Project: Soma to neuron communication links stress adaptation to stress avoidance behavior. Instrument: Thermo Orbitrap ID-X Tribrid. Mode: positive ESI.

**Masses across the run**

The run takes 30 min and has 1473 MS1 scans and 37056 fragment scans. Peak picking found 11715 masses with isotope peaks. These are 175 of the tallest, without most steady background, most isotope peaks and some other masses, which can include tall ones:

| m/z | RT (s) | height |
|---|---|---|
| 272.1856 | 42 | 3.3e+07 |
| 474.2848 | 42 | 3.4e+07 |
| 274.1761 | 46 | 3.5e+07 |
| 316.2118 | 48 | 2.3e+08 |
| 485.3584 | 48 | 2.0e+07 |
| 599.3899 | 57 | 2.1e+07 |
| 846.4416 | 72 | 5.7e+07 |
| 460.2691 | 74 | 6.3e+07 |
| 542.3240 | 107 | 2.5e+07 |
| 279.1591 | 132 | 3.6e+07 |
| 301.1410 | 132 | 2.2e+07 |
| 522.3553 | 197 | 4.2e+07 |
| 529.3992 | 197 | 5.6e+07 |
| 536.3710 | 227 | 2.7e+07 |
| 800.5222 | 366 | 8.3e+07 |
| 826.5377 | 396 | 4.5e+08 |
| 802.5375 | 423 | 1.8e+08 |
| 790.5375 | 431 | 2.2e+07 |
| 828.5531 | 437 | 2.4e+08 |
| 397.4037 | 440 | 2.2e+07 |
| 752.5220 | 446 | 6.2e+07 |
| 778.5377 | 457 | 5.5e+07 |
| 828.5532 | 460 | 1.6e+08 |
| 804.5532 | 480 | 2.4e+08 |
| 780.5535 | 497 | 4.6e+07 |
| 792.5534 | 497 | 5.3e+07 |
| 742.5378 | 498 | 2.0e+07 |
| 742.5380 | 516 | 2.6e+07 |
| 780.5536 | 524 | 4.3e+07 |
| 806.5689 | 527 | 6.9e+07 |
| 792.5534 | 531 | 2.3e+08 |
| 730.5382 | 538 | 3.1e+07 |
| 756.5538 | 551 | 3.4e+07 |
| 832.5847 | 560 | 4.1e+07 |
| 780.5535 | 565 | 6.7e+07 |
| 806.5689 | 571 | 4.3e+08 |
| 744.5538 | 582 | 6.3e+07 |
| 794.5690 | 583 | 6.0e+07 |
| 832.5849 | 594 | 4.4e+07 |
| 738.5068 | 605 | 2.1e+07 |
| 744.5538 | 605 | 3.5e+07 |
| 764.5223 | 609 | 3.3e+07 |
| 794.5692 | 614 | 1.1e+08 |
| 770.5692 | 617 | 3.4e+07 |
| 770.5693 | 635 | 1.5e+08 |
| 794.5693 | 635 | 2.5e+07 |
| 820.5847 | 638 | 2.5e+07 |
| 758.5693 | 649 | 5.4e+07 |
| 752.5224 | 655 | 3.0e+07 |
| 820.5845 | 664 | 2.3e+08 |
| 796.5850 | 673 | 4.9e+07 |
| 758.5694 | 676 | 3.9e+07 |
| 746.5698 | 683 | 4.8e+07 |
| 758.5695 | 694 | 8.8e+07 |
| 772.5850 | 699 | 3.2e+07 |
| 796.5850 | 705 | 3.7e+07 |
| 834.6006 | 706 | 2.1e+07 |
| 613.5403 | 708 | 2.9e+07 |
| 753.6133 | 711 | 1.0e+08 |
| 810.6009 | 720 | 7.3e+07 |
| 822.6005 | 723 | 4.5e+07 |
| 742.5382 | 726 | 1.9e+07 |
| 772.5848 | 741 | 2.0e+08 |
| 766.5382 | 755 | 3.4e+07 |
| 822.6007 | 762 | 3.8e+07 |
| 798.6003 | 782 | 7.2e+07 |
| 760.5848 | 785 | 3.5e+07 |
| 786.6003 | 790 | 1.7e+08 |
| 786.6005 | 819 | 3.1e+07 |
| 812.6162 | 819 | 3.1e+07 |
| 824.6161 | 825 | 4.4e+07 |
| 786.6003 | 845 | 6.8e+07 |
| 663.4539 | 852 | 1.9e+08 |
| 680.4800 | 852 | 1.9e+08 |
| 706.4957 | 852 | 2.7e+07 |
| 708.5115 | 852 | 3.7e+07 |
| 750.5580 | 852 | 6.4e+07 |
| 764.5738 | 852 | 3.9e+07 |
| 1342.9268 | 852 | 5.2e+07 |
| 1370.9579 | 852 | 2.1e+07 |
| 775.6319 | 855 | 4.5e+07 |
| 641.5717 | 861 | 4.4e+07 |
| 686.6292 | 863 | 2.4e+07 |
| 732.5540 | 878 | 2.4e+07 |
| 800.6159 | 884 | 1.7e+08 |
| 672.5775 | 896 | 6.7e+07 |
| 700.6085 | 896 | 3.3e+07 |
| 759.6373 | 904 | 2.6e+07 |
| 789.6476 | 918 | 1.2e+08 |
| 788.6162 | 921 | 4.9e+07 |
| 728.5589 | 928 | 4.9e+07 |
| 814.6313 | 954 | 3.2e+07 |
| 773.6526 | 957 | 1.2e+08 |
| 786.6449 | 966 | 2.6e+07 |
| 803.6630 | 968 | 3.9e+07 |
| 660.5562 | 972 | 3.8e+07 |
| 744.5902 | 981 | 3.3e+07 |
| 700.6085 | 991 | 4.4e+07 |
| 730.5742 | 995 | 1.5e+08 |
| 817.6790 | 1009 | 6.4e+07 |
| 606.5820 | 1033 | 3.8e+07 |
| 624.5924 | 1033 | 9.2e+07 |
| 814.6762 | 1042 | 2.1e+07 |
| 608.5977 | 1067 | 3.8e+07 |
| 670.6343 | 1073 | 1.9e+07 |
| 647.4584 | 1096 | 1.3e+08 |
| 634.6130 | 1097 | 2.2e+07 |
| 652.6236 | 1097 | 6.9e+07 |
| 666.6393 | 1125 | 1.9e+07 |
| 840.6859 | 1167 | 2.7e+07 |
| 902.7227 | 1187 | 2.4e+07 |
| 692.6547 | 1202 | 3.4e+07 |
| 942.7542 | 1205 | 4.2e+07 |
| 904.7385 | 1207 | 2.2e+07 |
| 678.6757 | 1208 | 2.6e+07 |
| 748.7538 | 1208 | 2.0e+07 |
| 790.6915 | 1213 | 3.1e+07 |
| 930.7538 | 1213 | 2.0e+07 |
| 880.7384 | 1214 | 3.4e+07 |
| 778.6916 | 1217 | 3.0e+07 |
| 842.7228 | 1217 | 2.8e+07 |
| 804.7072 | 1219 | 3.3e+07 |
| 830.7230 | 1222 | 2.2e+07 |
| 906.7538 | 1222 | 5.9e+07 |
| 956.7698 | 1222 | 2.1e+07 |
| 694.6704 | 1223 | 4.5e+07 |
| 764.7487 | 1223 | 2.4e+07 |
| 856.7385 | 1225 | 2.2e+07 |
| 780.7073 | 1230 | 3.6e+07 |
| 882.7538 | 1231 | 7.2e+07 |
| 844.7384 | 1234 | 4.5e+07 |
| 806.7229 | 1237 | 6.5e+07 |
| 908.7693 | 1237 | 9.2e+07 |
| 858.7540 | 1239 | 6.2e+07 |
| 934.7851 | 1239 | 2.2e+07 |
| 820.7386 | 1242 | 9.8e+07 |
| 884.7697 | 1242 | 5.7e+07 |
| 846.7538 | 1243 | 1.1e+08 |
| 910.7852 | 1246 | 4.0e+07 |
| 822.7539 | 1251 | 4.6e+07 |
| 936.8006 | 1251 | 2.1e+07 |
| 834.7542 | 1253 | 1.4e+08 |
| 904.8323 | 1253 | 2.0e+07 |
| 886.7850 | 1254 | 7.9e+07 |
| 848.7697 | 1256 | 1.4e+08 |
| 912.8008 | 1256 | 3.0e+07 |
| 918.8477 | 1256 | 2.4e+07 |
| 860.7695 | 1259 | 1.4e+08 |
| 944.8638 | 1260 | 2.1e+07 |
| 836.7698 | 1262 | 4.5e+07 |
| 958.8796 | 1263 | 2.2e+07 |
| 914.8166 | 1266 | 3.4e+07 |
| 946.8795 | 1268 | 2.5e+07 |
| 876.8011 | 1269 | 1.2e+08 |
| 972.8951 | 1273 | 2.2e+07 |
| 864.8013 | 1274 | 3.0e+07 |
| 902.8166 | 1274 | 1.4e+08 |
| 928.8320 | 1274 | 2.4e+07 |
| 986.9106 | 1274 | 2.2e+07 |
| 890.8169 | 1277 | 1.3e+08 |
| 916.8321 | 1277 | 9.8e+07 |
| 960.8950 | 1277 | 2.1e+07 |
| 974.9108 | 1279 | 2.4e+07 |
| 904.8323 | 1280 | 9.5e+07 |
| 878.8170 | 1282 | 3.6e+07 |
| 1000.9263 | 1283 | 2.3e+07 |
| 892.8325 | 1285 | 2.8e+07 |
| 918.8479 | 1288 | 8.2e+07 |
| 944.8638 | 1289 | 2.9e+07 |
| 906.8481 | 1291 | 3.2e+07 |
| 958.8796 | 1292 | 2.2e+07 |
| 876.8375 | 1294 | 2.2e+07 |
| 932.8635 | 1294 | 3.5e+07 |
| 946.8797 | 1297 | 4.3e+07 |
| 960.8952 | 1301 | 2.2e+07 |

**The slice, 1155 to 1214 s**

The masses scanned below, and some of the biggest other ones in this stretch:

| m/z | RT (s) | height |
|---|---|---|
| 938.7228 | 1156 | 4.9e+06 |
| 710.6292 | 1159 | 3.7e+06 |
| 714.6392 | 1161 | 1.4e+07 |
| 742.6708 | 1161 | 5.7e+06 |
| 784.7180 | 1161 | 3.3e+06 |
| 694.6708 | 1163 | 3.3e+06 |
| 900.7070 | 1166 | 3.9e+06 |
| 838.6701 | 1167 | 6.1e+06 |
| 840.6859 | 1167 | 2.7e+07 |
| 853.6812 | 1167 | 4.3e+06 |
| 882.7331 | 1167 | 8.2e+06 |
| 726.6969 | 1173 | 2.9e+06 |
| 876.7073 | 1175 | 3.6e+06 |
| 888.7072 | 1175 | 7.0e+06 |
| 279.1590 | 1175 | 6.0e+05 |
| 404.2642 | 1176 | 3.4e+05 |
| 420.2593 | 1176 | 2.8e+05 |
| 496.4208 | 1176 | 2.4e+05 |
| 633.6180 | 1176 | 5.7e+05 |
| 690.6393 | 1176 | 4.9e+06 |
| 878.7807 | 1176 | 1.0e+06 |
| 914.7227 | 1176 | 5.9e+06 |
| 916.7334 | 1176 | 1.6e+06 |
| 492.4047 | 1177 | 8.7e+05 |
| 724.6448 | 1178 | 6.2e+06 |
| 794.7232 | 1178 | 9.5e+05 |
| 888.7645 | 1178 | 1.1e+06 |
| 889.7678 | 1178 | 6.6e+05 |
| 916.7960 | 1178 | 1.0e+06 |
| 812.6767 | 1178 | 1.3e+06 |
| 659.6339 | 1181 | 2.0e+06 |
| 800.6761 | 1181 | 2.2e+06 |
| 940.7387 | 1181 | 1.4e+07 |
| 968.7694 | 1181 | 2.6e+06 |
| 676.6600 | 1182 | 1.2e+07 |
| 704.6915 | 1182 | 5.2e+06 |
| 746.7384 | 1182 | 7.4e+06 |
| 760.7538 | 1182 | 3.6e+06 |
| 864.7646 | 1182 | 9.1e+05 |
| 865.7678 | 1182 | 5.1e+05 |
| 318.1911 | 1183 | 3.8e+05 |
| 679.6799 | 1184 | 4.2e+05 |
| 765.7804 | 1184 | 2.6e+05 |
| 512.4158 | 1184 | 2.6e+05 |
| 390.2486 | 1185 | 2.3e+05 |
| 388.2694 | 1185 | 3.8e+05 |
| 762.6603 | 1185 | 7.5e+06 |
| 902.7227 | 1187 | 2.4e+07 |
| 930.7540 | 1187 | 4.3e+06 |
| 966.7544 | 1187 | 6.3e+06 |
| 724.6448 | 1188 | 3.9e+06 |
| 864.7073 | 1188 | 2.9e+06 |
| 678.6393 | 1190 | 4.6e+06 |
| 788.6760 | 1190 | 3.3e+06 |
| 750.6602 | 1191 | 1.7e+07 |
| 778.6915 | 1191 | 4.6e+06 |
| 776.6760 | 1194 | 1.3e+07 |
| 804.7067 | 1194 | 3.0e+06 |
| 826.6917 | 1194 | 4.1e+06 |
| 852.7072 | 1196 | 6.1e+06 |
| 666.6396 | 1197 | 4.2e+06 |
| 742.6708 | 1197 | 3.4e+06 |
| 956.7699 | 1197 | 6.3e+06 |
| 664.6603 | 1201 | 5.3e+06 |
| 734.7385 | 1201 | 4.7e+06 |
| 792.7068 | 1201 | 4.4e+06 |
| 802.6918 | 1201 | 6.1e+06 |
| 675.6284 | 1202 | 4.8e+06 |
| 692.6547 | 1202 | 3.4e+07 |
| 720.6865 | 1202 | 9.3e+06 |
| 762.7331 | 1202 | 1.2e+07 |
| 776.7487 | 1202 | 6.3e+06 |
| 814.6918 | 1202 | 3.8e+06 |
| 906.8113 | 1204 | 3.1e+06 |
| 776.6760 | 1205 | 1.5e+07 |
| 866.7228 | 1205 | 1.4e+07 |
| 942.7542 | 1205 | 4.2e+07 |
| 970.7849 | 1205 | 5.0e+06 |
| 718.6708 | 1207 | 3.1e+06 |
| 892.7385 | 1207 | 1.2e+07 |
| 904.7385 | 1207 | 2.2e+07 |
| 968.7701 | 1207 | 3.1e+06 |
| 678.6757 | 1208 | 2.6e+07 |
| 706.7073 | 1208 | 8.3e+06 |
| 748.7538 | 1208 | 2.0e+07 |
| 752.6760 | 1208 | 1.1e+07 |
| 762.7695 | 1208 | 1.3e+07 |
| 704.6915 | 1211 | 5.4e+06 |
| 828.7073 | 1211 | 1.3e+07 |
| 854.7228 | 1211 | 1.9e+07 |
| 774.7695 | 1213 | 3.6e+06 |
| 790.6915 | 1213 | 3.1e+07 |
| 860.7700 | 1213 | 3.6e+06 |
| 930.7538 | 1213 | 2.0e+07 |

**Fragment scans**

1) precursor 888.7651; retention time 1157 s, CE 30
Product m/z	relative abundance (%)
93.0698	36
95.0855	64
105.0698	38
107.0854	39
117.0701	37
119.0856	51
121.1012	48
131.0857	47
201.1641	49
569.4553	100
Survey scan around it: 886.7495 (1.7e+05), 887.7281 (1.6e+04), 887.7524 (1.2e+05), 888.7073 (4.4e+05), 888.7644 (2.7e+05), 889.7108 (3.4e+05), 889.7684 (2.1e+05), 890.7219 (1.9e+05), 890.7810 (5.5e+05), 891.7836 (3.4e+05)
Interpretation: By mass alone: 131.0857 C10H11+, 121.1012 C9H13+, 119.0856 C9H11+, 117.0701 C9H9+, 107.0854 C8H11+, 105.0698 C8H9+, 95.0855 C7H11+, 93.0698 C7H9+. No confident formula. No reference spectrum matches. The spectrum may be mixed.

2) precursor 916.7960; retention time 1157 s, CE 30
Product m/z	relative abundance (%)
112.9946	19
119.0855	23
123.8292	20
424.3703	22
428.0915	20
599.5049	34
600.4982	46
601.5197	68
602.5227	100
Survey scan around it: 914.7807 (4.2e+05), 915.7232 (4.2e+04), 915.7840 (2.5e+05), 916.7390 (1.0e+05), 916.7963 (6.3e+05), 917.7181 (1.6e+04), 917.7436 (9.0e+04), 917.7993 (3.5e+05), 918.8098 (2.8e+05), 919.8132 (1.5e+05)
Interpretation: Best ion formula, uncertain: C57H106NO7+.

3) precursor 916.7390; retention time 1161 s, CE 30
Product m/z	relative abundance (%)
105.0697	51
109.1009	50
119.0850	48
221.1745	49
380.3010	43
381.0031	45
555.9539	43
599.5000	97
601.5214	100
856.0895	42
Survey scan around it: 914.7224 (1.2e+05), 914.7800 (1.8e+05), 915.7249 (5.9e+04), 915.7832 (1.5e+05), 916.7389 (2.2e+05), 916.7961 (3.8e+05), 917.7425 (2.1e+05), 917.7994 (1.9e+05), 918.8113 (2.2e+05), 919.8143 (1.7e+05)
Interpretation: Ion formula C59H98NO6+; adduct and structure open. Estimated probability 1.00. Class: Glycerolipids.
Fragment ions:
  105.0697 = C8H9+
  109.1009 = C8H13+
  119.0850 = C9H11+
  221.1745 = C11H25O4+
  380.3010 = C19H42NO6+
  601.5214 = C42H67NO+•

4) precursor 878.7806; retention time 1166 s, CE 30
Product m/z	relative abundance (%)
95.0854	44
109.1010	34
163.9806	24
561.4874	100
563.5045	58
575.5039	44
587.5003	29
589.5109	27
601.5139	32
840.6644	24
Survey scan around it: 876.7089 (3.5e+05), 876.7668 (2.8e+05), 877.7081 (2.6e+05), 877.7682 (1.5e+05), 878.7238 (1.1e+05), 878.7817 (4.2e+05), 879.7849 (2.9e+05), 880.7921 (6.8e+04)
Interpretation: Best ion formula, uncertain: C54H104NO7+.

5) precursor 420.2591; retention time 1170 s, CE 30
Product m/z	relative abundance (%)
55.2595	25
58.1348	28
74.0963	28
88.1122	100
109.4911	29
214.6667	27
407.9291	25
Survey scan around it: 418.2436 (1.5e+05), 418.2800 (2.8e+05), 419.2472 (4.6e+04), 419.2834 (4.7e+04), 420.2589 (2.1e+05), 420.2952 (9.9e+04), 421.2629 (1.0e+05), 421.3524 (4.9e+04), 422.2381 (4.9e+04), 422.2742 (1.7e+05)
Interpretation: Best ion formula, uncertain: C20H38NO8+. A better scan would help confirm this. Much of the strong signal is not assigned to this ion.

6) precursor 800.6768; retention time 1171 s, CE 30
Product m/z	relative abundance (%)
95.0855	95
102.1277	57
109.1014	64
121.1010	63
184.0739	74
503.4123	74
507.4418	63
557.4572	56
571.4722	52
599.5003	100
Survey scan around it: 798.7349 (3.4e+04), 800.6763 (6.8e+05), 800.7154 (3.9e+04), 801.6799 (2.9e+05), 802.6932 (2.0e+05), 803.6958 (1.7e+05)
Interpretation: Precursor ion composition C50H90NO6+; no structure assigned.
Fragment ions:
  95.0855 = C7H11+
  102.1277 = C6H16N+
  109.1014 = C8H13+
  121.1010 = C9H13+
  507.4418 = C35H57NO+•
  557.4572 = C36H61O4+
  571.4722 = C37H63O4+

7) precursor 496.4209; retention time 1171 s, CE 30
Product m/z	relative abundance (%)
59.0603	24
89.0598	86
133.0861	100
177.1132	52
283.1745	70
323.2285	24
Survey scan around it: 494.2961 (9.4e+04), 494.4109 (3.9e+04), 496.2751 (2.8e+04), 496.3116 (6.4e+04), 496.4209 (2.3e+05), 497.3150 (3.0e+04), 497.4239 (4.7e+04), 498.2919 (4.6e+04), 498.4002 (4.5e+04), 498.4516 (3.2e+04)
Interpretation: Ion C26H58NO7+, likely [M+NH4]+ of C26H54O7; structure open. Estimated probability 0.90.
Fragment ions:
  283.1745 = C12H27O7+

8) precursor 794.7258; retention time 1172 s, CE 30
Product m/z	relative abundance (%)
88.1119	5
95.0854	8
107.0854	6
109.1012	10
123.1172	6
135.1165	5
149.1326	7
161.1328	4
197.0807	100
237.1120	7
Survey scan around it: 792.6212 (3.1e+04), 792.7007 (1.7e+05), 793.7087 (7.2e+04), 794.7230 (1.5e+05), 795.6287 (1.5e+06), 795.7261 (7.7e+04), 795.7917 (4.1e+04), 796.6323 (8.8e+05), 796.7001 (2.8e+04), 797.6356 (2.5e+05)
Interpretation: Best ion formula, uncertain: C49H96NO6+. A better scan would help confirm this. Estimated probability 0.81.
Fragment ions:
  88.1119 = C5H14N+
  95.0854 = C7H11+
  107.0854 = C8H11+
  109.1012 = C8H13+
  123.1172 = C9H15+
  135.1165 = C10H15+
  149.1326 = C11H17+
  161.1328 = C12H17+
  197.0807 = C10H13O4+
  237.1120 = C13H17O4+

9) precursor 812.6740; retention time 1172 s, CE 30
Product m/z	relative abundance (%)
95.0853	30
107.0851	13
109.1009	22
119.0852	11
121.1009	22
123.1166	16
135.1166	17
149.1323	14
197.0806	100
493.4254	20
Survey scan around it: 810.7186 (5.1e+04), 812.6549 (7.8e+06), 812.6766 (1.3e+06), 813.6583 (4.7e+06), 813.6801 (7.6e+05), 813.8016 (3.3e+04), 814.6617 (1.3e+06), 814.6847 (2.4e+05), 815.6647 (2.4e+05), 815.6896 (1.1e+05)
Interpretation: Ion C51H90NO6+, likely [M+NH4]+ of C51H86O6; structure open. Estimated probability 0.89. The spectrum may be mixed.
Fragment ions:
  95.0853 = C7H11+
  107.0851 = C8H11+
  109.1009 = C8H13+
  119.0852 = C9H11+
  121.1009 = C9H13+
  123.1166 = C9H15+
  135.1166 = C10H15+
  149.1323 = C11H17+
  197.0806 = C10H13O4+
  493.4254 = C31H57O4+

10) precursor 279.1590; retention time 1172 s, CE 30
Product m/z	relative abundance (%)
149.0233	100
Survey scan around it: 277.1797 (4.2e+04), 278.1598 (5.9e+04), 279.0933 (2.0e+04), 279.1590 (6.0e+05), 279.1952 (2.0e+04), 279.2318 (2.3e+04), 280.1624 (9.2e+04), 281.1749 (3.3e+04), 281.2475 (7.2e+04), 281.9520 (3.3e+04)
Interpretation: Ion formula C16H23O4+; adduct and structure open. Estimated probability 0.97. Class: Benzene and substituted derivatives. A better scan would help confirm this.
Fragment ions:
  149.0233 = C8H5O3+
Structure candidates for C16H22O4 [M+H]+, most likely first:
  Dibutyl phthalate, CCCCOC(=O)c1ccccc1C(=O)OCCCC, p=23%
  Diisobutyl phthalate, CC(C)COC(=O)c1ccccc1C(=O)OCC(C)C, p=5%
  Octyl hydrogen phthalate, CCCCCCCCOC(=O)c1ccccc1C(=O)O, p=4%
  none of these, p=68%

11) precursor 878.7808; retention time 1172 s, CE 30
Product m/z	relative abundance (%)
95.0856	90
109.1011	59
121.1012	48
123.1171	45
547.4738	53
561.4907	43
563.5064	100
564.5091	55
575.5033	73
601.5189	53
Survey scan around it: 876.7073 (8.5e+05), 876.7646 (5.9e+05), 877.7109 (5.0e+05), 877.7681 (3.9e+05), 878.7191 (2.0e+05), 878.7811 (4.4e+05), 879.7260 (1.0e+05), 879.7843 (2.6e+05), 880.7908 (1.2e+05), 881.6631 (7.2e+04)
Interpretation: Best ion formula, uncertain: C54H104NO7+. Estimated probability 0.75.
Fragment ions:
  95.0856 = C7H11+
  109.1011 = C8H13+
  121.1012 = C9H13+
  123.1171 = C9H15+
  575.5033 = C37H67O4+

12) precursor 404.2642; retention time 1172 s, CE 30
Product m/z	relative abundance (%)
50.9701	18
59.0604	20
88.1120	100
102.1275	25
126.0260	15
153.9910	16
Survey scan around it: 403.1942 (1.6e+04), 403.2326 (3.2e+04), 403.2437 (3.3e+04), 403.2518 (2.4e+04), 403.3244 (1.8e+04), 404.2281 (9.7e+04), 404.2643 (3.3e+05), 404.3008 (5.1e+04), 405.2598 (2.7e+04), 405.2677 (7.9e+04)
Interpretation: Best ion formula, uncertain: C20H38NO7+. A better scan would help confirm this. Estimated probability 0.83.
Fragment ions:
  88.1120 = C5H14N+
  102.1275 = C6H16N+

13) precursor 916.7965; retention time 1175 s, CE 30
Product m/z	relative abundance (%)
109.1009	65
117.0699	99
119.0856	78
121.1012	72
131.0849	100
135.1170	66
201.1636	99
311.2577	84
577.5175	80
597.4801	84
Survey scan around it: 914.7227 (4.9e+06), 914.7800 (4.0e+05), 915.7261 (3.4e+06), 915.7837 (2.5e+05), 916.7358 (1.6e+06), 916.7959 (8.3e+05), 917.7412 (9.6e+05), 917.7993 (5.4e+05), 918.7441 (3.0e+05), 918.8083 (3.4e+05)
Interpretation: Best ion formula, uncertain: C57H106NO7+. The spectrum may be mixed.
Fragment ions:
  109.1009 = C8H13+
  117.0699 = C9H9+
  119.0856 = C9H11+
  121.1012 = C9H13+
  131.0849 = C10H11+
  135.1170 = C10H15+
  201.1636 = C15H21+
  311.2577 = C19H35O3+
  577.5175 = C37H69O4+

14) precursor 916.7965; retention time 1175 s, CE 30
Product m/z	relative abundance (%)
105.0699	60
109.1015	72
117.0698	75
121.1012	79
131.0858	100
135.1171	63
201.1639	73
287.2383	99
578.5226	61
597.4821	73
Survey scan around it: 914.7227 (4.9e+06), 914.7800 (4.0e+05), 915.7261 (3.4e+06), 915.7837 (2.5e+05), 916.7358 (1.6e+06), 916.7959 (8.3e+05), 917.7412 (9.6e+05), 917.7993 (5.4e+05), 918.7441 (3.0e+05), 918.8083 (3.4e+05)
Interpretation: Best ion formula, uncertain: C57H106NO7+. Estimated probability 0.76. The spectrum may be mixed.
Fragment ions:
  105.0699 = C8H9+
  109.1015 = C8H13+
  117.0698 = C9H9+
  121.1012 = C9H13+
  131.0858 = C10H11+
  135.1171 = C10H15+
  201.1639 = C15H21+

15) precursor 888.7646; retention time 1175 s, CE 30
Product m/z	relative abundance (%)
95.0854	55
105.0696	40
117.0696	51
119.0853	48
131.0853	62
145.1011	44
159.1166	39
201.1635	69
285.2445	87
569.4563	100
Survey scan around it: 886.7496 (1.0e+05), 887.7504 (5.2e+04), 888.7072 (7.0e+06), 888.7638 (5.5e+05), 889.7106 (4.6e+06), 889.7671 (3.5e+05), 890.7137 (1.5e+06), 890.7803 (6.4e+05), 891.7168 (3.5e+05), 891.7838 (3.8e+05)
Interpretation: Best ion formula, uncertain: C55H102NO7+. Estimated probability 0.53. The spectrum may be mixed.
Fragment ions:
  95.0854 = C7H11+
  105.0696 = C8H9+
  117.0696 = C9H9+
  119.0853 = C9H11+
  131.0853 = C10H11+
  145.1011 = C11H13+
  159.1166 = C12H15+
  201.1635 = C15H21+
  285.2445 = C20H31N+•

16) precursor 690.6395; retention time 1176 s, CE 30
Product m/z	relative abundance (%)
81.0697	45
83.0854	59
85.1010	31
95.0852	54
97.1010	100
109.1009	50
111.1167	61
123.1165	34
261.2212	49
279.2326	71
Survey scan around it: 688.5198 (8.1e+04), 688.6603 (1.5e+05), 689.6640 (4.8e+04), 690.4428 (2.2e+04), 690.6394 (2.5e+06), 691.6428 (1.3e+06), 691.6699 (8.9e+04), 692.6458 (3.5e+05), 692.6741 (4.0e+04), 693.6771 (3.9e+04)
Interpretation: Ion C44H84NO4+, likely [M+NH4]+ of C44H80O4; structure open. Estimated probability 0.90.
Fragment ions:
  81.0697 = C6H9+
  83.0854 = C6H11+
  85.1010 = C6H13+
  95.0852 = C7H11+
  97.1010 = C7H13+
  109.1009 = C8H13+
  111.1167 = C8H15+
  123.1165 = C9H15+
  261.2212 = C18H29O+

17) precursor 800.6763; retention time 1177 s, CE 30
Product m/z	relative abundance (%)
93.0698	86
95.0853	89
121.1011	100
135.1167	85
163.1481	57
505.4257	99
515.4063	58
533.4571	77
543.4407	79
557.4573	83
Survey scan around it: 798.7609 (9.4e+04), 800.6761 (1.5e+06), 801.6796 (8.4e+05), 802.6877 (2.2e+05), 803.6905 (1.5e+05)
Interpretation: Level 4: C50H90NO6+.
Fragment ions:
  93.0698 = C7H9+
  95.0853 = C7H11+
  121.1011 = C9H13+
  135.1167 = C10H15+
  163.1481 = C12H19+
  505.4257 = C32H57O4+
  533.4571 = C34H61O4+
  543.4407 = C35H59O4+

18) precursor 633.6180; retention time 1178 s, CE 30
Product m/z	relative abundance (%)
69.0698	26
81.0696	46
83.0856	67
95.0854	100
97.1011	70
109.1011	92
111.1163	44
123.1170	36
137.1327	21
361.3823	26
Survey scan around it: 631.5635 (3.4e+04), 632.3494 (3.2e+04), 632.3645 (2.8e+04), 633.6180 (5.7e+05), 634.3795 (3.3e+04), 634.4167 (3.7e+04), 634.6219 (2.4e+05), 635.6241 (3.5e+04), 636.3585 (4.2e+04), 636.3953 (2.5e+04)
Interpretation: Best ion formula, uncertain: C42H81O3+. This ion alone may not settle the call. Estimated probability 0.72.
Fragment ions:
  69.0698 = C5H9+
  81.0696 = C6H9+
  83.0856 = C6H11+
  95.0854 = C7H11+
  97.1011 = C7H13+
  109.1011 = C8H13+
  111.1163 = C8H15+
  123.1170 = C9H15+
  137.1327 = C10H17+
  361.3823 = C26H49+

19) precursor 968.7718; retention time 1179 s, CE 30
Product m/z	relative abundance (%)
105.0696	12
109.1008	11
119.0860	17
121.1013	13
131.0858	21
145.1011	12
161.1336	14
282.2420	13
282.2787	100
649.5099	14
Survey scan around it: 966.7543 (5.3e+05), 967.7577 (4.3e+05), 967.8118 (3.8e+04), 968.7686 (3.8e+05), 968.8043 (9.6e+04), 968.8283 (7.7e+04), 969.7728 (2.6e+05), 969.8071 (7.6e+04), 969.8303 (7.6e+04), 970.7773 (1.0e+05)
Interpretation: Best ion formula, uncertain: C63H102NO6+. A better scan would help confirm this. Estimated probability 0.88.
Fragment ions:
  105.0696 = C8H9+
  109.1008 = C8H13+
  119.0860 = C9H11+
  121.1013 = C9H13+
  131.0858 = C10H11+
  145.1011 = C11H13+
  282.2420 = C17H32NO2+
  282.2787 = C18H36NO+

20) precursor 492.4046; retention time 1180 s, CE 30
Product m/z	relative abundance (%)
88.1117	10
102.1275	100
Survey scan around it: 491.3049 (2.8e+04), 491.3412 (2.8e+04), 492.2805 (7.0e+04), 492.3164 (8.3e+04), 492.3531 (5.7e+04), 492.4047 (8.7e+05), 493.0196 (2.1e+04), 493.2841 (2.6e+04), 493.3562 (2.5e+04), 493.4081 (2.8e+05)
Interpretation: Best ion formula, uncertain: C30H54NO4+. Estimated probability 0.75.
Fragment ions:
  88.1117 = C5H14N+
  102.1275 = C6H16N+

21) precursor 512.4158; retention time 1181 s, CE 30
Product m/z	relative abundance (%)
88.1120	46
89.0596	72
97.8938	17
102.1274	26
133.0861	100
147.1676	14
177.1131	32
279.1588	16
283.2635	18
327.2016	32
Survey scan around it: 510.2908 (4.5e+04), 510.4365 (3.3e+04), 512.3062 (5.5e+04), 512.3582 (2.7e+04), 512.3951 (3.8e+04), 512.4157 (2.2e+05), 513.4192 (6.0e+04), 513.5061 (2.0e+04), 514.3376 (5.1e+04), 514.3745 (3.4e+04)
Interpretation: Ion formula C26H58NO8+; adduct and structure open. Estimated probability 0.99. Class: Organooxygen compounds.
Fragment ions:
  89.0596 = C4H9O2+
  133.0861 = C6H13O3+
  327.2016 = C14H31O8+

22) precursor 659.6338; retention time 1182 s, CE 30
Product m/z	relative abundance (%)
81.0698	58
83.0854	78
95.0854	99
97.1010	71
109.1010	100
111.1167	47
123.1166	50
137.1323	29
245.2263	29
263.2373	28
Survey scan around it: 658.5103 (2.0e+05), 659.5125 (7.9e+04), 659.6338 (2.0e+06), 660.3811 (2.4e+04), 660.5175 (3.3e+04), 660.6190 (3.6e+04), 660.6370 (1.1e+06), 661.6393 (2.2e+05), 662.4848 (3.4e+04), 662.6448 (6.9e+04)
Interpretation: Ion formula C44H83O3+; adduct and structure open. This ion alone may not settle the call. Estimated probability 0.90.
Fragment ions:
  81.0698 = C6H9+
  83.0854 = C6H11+
  95.0854 = C7H11+
  97.1010 = C7H13+
  109.1010 = C8H13+
  111.1167 = C8H15+
  123.1166 = C9H15+
  137.1323 = C10H17+
  245.2263 = C18H29+
  263.2373 = C18H31O+

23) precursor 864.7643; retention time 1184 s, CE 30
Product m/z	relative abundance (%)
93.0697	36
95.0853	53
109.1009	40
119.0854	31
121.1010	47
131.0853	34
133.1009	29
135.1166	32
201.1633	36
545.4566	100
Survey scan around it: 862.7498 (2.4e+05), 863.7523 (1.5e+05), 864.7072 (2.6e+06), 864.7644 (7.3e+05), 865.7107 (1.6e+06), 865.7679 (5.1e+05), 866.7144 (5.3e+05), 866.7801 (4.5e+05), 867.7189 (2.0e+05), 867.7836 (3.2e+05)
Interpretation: By mass alone: 135.1166 C10H15+, 133.1009 C10H13+, 131.0853 C10H11+, 121.1010 C9H13+, 119.0854 C9H11+, 109.1009 C8H13+, 95.0853 C7H11+, 93.0697 C7H9+. No confident formula. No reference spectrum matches. The spectrum may be mixed.

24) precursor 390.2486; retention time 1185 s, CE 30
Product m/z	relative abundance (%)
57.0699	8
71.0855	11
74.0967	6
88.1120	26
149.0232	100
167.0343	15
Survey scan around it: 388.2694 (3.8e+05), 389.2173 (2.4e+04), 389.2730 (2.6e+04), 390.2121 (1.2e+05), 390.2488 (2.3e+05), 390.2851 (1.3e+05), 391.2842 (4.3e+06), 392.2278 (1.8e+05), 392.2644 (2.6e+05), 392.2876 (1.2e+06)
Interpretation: By mass alone: 88.1120 C5H14N+, 74.0967 C4H12N+, 71.0855 C5H11+, 57.0699 C4H9+. No confident formula. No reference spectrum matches. The spectrum may be mixed.

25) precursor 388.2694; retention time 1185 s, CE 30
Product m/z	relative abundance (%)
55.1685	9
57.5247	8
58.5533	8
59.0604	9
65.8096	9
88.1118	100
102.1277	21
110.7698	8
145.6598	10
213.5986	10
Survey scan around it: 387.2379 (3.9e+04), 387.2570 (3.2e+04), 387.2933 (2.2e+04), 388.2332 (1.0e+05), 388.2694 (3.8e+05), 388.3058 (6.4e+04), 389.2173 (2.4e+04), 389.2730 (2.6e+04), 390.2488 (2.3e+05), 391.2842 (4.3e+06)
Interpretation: Best ion formula, uncertain: C20H38NO6+. A better scan would help confirm this. Estimated probability 0.88.
Fragment ions:
  88.1118 = C5H14N+
  102.1277 = C6H16N+

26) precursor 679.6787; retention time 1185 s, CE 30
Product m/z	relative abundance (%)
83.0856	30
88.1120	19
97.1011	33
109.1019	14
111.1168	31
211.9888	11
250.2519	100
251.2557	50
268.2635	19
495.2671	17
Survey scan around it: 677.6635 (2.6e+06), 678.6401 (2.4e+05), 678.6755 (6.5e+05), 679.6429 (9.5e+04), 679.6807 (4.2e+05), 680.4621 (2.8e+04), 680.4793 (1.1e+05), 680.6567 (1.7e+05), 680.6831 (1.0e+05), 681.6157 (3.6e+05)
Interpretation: Best ion formula, uncertain: C44H88NO3+. The selected precursor is its M+1 isotope peak. Estimated probability 0.89.

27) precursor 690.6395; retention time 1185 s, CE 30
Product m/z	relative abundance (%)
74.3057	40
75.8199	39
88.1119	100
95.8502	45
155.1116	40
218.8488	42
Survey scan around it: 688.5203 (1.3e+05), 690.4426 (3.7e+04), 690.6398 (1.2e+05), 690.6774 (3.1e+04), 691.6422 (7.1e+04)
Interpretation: Ion formula C44H84NO4+; adduct and structure open. A better scan would help confirm this. Much of the strong signal is not assigned to this ion.

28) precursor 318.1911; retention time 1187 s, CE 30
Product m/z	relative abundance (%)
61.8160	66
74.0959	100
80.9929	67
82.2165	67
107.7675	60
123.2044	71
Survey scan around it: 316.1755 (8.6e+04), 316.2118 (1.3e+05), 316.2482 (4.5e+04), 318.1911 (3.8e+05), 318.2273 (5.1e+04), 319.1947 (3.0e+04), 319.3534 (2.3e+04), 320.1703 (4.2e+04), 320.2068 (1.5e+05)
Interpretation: Best ion formula, uncertain: C15H28NO6+. A better scan would help confirm this. Much of the strong signal is not assigned to this ion.

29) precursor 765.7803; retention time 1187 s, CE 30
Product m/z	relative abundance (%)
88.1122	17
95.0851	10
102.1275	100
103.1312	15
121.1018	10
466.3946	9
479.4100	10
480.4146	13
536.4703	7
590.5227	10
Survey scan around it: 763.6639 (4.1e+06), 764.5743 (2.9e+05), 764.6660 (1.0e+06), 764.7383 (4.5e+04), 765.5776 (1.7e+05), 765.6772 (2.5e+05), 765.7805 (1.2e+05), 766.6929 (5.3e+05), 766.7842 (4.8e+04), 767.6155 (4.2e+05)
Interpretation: By mass alone: 102.1275 C6H16N+, 95.0851 C7H11+, 88.1122 C5H14N+. No confident formula. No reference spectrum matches. The spectrum may be mixed.

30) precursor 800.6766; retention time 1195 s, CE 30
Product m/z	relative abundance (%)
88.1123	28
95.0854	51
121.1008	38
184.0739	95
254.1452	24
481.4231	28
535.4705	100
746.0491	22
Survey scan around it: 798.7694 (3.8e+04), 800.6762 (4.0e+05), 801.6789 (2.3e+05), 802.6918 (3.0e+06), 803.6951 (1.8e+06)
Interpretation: By mass alone: 121.1008 C9H13+, 95.0854 C7H11+, 88.1123 C5H14N+. No confident formula. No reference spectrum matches.

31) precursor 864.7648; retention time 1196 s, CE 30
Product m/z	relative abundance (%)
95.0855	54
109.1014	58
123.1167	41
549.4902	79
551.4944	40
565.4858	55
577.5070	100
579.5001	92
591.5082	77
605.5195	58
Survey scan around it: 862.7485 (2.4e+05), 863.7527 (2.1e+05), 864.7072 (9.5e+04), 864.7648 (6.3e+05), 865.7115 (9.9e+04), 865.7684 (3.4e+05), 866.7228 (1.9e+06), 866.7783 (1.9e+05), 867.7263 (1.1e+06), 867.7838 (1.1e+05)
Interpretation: Ion formula C53H102NO7+; adduct and structure open.

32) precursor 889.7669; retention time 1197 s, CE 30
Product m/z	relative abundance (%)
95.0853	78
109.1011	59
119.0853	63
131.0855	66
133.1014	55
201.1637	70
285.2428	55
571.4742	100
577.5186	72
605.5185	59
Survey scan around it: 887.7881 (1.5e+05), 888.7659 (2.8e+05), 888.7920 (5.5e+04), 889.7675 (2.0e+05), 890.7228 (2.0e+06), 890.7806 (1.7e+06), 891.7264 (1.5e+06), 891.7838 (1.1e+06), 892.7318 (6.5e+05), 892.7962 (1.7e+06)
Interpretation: By mass alone: 133.1014 C10H13+, 131.0855 C10H11+, 119.0853 C9H11+, 109.1011 C8H13+, 95.0853 C7H11+. No confident formula. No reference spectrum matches.

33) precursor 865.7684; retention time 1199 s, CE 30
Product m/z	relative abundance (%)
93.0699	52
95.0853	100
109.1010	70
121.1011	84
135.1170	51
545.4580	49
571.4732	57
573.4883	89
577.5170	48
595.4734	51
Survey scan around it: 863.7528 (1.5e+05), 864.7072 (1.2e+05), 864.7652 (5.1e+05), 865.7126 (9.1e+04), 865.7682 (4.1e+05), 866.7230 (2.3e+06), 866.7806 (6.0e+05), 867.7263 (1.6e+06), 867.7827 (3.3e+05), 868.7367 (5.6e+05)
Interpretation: Best ion formula, uncertain: C53H102NO7+.

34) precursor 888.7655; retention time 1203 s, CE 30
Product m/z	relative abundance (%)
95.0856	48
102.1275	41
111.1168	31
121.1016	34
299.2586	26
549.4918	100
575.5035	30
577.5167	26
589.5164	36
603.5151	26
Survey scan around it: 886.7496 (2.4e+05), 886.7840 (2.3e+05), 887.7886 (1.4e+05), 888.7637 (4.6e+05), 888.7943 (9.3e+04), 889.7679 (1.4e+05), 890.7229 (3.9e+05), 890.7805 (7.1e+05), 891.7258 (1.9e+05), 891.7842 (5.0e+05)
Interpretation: By mass alone: 111.1168 C8H15+, 102.1275 C6H16N+, 95.0856 C7H11+. No confident formula. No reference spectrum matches.

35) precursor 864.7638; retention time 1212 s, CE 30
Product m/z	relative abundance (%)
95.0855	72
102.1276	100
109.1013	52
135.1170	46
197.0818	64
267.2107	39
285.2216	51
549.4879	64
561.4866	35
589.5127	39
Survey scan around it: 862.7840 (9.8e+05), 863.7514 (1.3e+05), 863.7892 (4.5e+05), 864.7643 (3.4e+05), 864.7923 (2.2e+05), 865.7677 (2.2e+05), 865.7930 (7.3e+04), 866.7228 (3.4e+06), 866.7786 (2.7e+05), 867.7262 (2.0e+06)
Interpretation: Best ion formula, uncertain: C53H102NO7+. A better scan would help confirm this. Estimated probability 0.73.
Fragment ions:
  95.0855 = C7H11+
  109.1013 = C8H13+
  135.1170 = C10H15+
  267.2107 = C20H27+
  285.2216 = C20H29O+
  549.4879 = C35H65O4+
  561.4866 = C36H65O4+

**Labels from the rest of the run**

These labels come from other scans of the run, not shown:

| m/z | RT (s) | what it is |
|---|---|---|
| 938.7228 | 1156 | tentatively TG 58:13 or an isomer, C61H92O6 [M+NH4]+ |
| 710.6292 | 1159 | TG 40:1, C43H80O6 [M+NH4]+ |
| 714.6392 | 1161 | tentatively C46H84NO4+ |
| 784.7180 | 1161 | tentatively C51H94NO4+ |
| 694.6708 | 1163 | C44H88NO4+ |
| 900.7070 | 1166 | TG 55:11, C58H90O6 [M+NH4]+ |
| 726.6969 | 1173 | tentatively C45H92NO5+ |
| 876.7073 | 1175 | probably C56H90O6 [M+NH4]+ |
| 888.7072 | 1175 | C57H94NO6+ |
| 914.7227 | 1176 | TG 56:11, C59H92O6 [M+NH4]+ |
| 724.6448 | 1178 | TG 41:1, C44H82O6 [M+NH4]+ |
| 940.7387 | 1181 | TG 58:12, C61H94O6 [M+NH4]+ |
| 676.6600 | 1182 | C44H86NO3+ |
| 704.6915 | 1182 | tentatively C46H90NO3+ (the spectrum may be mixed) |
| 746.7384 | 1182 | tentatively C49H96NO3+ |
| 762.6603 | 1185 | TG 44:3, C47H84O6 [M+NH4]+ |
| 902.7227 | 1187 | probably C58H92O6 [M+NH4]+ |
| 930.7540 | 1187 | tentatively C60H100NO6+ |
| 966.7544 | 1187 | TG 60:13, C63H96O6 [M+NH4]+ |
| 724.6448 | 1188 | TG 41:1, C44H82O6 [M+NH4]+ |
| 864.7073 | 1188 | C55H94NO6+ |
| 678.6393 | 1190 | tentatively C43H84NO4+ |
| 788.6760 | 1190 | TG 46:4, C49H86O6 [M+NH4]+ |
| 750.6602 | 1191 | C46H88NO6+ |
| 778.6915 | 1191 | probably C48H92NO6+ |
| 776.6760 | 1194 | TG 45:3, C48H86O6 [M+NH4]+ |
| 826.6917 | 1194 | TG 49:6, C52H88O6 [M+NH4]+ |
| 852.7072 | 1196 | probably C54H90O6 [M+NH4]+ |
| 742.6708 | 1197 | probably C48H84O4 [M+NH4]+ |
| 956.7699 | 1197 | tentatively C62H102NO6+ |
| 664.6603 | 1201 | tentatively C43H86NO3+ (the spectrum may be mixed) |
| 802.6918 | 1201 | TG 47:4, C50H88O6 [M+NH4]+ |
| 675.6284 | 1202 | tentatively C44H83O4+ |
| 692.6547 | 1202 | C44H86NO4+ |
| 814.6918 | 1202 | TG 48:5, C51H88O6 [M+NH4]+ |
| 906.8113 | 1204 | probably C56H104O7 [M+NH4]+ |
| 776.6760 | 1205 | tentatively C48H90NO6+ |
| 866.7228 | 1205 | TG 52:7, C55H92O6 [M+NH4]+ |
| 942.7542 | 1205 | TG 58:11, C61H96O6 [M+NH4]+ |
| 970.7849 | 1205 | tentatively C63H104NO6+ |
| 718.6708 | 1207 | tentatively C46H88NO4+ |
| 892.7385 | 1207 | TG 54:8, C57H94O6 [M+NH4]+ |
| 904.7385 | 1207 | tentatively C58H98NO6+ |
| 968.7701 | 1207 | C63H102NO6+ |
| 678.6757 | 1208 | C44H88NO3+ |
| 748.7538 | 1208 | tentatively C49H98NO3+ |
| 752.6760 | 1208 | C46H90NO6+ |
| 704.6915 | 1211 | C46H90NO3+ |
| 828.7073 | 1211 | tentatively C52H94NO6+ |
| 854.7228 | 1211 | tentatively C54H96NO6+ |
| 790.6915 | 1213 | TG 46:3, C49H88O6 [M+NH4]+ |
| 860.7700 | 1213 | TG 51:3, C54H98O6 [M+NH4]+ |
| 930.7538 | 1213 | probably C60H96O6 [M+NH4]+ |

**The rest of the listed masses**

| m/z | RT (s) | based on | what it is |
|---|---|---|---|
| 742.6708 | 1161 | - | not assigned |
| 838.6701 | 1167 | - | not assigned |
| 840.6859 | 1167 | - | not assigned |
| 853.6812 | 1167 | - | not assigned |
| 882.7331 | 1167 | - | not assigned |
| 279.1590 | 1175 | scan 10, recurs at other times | probably C16H23O4+ (perhaps background, or a peak's tail) |
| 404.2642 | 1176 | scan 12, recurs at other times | tentatively C20H38NO7+ (perhaps background, or a peak's tail) |
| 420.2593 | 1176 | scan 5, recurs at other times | tentatively C20H38NO8+ (the spectrum may be mixed) (perhaps background, or a peak's tail) |
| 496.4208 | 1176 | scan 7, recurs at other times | probably C26H54O7 [M+NH4]+ (perhaps background, or a peak's tail) |
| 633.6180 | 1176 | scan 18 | tentatively C42H81O3+ |
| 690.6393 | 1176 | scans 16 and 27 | probably C44H80O4 [M+NH4]+ |
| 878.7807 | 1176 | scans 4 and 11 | tentatively C54H104NO7+ |
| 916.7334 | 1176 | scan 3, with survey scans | probably an isotope peak of 914.7227, and not the ion that its scan alone suggests |
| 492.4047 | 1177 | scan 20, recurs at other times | tentatively C30H54NO4+ (perhaps background, or a peak's tail) |
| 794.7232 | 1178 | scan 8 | tentatively C49H96NO6+ |
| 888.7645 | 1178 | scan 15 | tentatively C55H102NO7+ (the spectrum may be mixed) |
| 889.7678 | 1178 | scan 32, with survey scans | probably an isotope peak of 888.7645 |
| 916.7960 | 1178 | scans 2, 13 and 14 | tentatively C57H106NO7+ |
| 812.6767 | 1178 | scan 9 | probably C51H86O6 [M+NH4]+ (the spectrum may be mixed) |
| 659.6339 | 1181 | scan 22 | probably C44H83O3+ |
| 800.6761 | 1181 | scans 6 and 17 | C50H90NO6+ |
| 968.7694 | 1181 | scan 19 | tentatively C63H102NO6+ |
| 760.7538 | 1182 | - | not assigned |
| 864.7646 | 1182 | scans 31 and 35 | probably C53H102NO7+ |
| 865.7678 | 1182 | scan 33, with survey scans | probably an isotope peak of 864.7646 |
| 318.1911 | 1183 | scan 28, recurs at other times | tentatively C15H28NO6+ (the spectrum may be mixed) (perhaps background, or a peak's tail) |
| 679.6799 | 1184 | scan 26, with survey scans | probably an isotope peak of 676.6600 |
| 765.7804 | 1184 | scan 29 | not assigned |
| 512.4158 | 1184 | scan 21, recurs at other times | C26H58NO8+ (perhaps background, or a peak's tail) |
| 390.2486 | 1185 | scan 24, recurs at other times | not assigned (perhaps background, or a peak's tail) |
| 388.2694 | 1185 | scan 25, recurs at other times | tentatively C20H38NO6+ (perhaps background, or a peak's tail) |
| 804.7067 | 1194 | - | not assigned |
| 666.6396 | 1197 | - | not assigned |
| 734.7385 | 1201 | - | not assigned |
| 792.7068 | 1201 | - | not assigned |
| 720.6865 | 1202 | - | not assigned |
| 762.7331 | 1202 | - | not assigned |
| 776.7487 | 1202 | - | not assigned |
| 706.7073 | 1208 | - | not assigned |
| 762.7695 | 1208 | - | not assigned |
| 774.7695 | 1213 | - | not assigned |